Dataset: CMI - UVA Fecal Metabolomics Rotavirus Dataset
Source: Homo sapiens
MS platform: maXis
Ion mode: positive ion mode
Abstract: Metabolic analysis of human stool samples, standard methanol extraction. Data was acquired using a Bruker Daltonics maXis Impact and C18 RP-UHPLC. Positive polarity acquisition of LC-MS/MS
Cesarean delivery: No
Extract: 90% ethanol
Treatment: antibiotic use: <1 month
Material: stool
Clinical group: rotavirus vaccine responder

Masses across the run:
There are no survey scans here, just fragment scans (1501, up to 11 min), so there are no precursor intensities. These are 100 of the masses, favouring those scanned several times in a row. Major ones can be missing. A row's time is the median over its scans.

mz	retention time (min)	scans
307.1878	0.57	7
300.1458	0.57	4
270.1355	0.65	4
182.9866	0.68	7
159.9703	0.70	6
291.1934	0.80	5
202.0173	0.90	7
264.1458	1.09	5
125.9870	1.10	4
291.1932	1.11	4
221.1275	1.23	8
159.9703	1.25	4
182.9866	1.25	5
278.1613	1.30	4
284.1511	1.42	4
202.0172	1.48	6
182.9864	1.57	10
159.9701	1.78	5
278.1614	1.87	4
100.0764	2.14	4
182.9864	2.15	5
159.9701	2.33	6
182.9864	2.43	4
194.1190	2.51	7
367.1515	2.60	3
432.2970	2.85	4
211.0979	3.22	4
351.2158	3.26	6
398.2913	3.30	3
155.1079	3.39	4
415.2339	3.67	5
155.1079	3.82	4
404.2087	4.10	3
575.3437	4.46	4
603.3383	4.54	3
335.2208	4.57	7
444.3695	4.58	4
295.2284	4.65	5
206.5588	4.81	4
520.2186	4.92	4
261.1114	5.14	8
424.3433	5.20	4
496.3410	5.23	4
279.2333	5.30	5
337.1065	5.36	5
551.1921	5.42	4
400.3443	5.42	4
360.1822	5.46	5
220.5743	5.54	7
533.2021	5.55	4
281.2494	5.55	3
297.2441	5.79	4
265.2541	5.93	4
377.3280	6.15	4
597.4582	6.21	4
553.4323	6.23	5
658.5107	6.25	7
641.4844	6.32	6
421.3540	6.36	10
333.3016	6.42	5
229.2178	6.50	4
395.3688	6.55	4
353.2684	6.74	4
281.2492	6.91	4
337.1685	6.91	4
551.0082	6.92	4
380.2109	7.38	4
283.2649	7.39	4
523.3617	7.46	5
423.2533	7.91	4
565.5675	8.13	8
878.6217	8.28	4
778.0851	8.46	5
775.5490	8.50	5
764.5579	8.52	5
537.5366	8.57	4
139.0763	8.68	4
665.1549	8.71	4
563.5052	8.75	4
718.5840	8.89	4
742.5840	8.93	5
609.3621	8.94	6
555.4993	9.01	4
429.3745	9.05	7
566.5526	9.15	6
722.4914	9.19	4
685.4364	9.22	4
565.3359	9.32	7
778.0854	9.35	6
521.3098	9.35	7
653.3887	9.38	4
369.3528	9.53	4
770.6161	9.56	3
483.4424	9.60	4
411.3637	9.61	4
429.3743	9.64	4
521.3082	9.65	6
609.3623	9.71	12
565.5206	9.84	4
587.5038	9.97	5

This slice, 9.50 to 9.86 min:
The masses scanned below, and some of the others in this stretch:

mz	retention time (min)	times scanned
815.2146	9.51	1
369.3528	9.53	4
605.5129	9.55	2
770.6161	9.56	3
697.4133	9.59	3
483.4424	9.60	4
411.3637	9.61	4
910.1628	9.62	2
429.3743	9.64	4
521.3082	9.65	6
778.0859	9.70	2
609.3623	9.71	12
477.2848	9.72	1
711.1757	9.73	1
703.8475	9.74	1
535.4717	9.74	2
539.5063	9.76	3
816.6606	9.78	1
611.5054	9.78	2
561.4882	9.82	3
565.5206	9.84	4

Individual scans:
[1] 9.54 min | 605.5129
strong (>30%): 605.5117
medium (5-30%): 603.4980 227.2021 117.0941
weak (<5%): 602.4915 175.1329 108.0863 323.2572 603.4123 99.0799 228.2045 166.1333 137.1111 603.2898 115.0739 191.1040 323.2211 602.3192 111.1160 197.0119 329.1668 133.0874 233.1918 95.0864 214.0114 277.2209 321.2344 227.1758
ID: Ion formula probably C36H70NaO5+. This ion alone may not settle the call.

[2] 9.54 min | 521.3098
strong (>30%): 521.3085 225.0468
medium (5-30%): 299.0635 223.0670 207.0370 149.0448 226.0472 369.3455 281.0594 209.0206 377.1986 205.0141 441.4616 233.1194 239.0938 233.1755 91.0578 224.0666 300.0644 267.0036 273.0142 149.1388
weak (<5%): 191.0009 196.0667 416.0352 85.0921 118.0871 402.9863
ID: Reads as siloxane background ion. This scan alone may not settle the call. Estimated probability 0.93.

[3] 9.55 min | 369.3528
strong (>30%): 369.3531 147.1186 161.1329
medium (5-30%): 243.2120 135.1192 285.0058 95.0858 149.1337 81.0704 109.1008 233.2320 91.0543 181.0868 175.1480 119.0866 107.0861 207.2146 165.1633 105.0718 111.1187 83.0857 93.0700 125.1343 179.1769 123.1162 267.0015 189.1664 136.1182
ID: Composition C27H45+; not identified further.

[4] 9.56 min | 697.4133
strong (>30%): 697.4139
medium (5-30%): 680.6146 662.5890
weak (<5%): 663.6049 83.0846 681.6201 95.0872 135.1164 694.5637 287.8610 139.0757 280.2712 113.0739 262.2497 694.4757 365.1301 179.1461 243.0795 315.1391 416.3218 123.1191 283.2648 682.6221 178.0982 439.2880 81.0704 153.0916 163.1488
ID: By mass alone: 163.1488 C12H19+, 81.0704 C6H9+.

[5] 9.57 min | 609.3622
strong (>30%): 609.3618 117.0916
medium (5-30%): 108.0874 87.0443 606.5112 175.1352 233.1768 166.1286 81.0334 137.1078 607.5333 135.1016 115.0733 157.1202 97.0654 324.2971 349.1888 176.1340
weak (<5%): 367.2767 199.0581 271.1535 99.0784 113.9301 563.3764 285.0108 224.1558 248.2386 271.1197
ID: By mass alone: 137.1078 C8H13N2+, 135.1016 C6H15O3+, 97.0654 C6H9O+, 87.0443 C4H7O2+.

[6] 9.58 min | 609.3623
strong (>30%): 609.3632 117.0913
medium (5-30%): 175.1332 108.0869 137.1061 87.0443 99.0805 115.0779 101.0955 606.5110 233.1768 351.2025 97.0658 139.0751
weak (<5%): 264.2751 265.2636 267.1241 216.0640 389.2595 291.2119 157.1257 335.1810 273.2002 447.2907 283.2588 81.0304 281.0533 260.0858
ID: By mass alone: 97.0658 C6H9O+, 87.0443 C4H7O2+.

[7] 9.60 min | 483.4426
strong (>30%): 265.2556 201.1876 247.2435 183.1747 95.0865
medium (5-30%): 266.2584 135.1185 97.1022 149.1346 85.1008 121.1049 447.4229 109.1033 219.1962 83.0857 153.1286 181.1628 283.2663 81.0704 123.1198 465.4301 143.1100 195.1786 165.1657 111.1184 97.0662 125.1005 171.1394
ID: [M+H]+ of C30H58O4; a weak lead is 12-dodecanoyloxyoctadecanoic acid, CCCCCCCCCCCC(=O)OC(CCCCCC)CCCCCCCCCCC(=O)O or something close to it. Estimated probability 0.52. Likely class: Fatty Acyls.
Ranked candidates for C30H58O4 [M+H]+:
- FAHFA 30:0, CCCCCCCCCCCC(=O)OC(CCCCCCCCC)CCCCCCCC(=O)O, p=10%
- 12-dodecanoyloxyoctadecanoic acid, CCCCCCCCCCCC(=O)OC(CCCCCC)CCCCCCCCCCC(=O)O, p=10%
- 10-dodecanoyloxyoctadecanoic acid, CCCCCCCCCCCC(=O)OC(CCCCCCCC)CCCCCCCCC(=O)O, p=4%
- none of these, p=76%
Assigned peaks:
- 447.4229: C30H55O2+ loss of 2 H2O
- 283.2663: C18H35O2+
- 265.2556: C18H33O+
- 247.2435: C18H31+
- 219.1962: C12H27O3+
- 183.1747: C12H23O+
- 171.1394: C10H19O2+
- 165.1657: C12H21+
- 153.1286: C10H17O+
- 135.1185: C10H15+
- 111.1184: C8H15+
- 97.1022: C7H13+
- 97.0662: C6H9O+
- 95.0865: C7H11+
- 85.1008: C6H13+
- 83.0857: C6H11+
- 81.0704: C6H9+

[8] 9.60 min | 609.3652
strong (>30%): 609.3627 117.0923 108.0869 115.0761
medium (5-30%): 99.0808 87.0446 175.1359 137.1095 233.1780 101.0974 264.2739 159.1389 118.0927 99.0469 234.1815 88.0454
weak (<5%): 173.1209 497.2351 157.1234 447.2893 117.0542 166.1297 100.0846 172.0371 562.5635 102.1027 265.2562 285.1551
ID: By mass alone: 157.1234 C9H17O2+, 117.0923 C6H13O2+, 115.0761 C6H11O2+, 101.0974 C6H13O+, 87.0446 C4H7O2+.

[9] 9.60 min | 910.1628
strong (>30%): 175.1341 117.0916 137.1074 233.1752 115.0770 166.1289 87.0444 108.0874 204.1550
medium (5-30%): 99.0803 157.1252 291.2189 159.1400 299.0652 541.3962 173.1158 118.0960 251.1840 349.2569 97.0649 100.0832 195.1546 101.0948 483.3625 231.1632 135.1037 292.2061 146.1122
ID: By mass alone: 137.1074 C8H13N2+, 87.0444 C4H7O2+.

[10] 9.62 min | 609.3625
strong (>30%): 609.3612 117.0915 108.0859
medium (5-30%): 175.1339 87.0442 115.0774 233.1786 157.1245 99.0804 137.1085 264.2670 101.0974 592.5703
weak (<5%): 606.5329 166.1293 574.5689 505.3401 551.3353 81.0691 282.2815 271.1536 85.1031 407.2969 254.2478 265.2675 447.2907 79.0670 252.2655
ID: By mass alone: 137.1085 C8H13N2+, 101.0974 C6H13O+, 87.0442 C4H7O2+.

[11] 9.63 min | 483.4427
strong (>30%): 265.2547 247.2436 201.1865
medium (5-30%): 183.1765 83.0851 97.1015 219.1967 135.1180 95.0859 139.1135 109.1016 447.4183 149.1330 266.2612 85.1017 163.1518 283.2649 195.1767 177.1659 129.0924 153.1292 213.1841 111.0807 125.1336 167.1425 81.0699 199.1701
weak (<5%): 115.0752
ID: [M+H]+ of C30H58O4; a weak lead is 12-dodecanoyloxyoctadecanoic acid, CCCCCCCCCCCC(=O)OC(CCCCCC)CCCCCCCCCCC(=O)O or something close to it. Estimated probability 0.52. Likely class: Fatty Acyls.
Ranked candidates for C30H58O4 [M+H]+:
- FAHFA 30:0, CCCCCCCCCCCC(=O)OC(CCCCCCCCC)CCCCCCCC(=O)O, p=10%
- 12-dodecanoyloxyoctadecanoic acid, CCCCCCCCCCCC(=O)OC(CCCCCC)CCCCCCCCCCC(=O)O, p=10%
- 10-dodecanoyloxyoctadecanoic acid, CCCCCCCCCCCC(=O)OC(CCCCCCCC)CCCCCCCCC(=O)O, p=4%
- none of these, p=76%
Assigned peaks:
- 283.2649: C18H35O2+
- 265.2547: C18H33O+
- 247.2436: C18H31+
- 219.1967: C12H27O3+
- 201.1865: C12H25O2+
- 199.1701: C12H23O2+
- 183.1765: C12H23O+
- 153.1292: C10H17O+
- 149.1330: C11H17+
- 139.1135: C9H15O+
- 135.1180: C10H15+
- 129.0924: C7H13O2+
- 125.1336: C9H17+
- 115.0752: C6H11O2+
- 111.0807: C7H11O+
- 109.1016: C8H13+
- 97.1015: C7H13+
- 95.0859: C7H11+
- 85.1017: C6H13+
- 83.0851: C6H11+
- 81.0699: C6H9+

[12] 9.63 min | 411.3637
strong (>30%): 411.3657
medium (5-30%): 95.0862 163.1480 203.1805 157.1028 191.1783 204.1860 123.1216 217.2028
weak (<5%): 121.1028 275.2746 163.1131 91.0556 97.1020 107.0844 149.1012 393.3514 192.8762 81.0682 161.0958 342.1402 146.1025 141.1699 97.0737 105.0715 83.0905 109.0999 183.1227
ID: Composition C29H47O+; not identified further.

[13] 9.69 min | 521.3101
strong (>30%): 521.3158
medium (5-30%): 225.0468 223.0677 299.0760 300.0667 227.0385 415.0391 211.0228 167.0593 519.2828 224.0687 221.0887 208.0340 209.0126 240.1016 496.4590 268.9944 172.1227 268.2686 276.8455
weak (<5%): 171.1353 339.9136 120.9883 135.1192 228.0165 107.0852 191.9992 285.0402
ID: Reads as siloxane background ion. This scan alone may not settle the call. Estimated probability 0.93.

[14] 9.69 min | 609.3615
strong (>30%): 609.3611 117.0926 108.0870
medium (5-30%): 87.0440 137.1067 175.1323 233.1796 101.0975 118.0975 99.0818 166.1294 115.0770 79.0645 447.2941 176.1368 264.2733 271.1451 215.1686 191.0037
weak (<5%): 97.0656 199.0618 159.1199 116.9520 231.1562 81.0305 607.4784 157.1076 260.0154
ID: By mass alone: 117.0926 C6H13O2+, 101.0975 C6H13O+, 99.0818 C6H11O+, 97.0656 C6H9O+, 87.0440 C4H7O2+.

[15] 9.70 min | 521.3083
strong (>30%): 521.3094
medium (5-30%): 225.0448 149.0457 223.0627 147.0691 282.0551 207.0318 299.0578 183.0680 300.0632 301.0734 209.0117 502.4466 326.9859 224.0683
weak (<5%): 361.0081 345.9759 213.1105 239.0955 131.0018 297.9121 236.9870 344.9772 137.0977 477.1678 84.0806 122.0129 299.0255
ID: Reads as siloxane background ion. This scan alone may not settle the call. Estimated probability 0.93.

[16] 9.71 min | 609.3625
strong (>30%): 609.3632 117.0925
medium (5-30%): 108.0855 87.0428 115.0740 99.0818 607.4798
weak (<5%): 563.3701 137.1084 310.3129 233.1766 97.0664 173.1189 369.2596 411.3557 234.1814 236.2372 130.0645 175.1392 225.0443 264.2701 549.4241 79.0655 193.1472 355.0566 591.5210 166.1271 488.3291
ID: By mass alone: 173.1189 C9H17O3+, 137.1084 C8H13N2+, 117.0925 C6H13O2+, 99.0818 C6H11O+.

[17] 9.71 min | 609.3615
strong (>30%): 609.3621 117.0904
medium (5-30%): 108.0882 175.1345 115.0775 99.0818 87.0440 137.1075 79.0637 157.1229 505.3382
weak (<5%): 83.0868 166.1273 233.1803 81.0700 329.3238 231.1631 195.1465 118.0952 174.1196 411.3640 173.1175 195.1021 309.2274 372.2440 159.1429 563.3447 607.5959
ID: By mass alone: 137.1075 C8H13N2+, 99.0818 C6H11O+, 87.0440 C4H7O2+, 83.0868 C6H11+, 81.0700 C6H9+.

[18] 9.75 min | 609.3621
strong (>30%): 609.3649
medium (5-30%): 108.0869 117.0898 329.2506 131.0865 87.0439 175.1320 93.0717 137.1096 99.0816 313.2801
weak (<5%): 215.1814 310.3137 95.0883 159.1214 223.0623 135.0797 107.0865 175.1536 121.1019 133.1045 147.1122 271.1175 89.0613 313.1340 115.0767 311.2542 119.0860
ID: By mass alone: 131.0865 C10H11+, 121.1019 C9H13+, 119.0860 C9H11+, 115.0767 C6H11O2+, 107.0865 C8H11+, 99.0816 C6H11O+, 87.0439 C4H7O2+.

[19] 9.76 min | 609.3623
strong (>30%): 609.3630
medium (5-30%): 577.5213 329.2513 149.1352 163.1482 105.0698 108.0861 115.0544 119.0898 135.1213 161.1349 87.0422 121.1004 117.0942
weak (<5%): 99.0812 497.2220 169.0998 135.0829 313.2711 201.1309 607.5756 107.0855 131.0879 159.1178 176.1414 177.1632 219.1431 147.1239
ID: By mass alone: 163.1482 C12H19+, 159.1178 C12H15+, 115.0544 C9H7+, 107.0855 C8H11+, 105.0698 C8H9+, 99.0812 C6H11O+.

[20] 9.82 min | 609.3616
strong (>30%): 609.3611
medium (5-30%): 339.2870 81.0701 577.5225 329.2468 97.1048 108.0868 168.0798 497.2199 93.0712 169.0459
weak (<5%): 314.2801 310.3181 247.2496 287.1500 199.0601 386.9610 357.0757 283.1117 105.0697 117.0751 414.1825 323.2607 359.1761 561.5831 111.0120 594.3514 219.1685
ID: By mass alone: 105.0697 C8H9+, 93.0712 C7H9+, 81.0701 C6H9+.

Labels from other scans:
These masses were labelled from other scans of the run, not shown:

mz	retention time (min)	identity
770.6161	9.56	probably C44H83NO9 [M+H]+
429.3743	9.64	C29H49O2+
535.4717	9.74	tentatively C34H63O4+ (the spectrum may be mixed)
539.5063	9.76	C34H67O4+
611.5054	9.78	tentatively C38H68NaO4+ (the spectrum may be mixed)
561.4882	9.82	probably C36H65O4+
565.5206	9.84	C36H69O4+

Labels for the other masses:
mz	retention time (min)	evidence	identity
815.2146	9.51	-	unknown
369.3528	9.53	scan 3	probably C27H45+
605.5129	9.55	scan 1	tentatively C36H70NaO5+
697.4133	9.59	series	likely an ethoxylated polymer, in a series with steps of C2H4O
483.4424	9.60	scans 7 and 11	tentatively 12-dodecanoyloxyoctadecanoic acid or an isomer, C30H58O4 [M+H]+
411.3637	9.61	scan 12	probably C29H47O+
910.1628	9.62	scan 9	unknown
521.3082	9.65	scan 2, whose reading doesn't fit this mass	likely an ethoxylated polymer, in a series with steps of C2H4O
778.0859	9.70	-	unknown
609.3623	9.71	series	likely an ethoxylated polymer, in a series with steps of C2H4O
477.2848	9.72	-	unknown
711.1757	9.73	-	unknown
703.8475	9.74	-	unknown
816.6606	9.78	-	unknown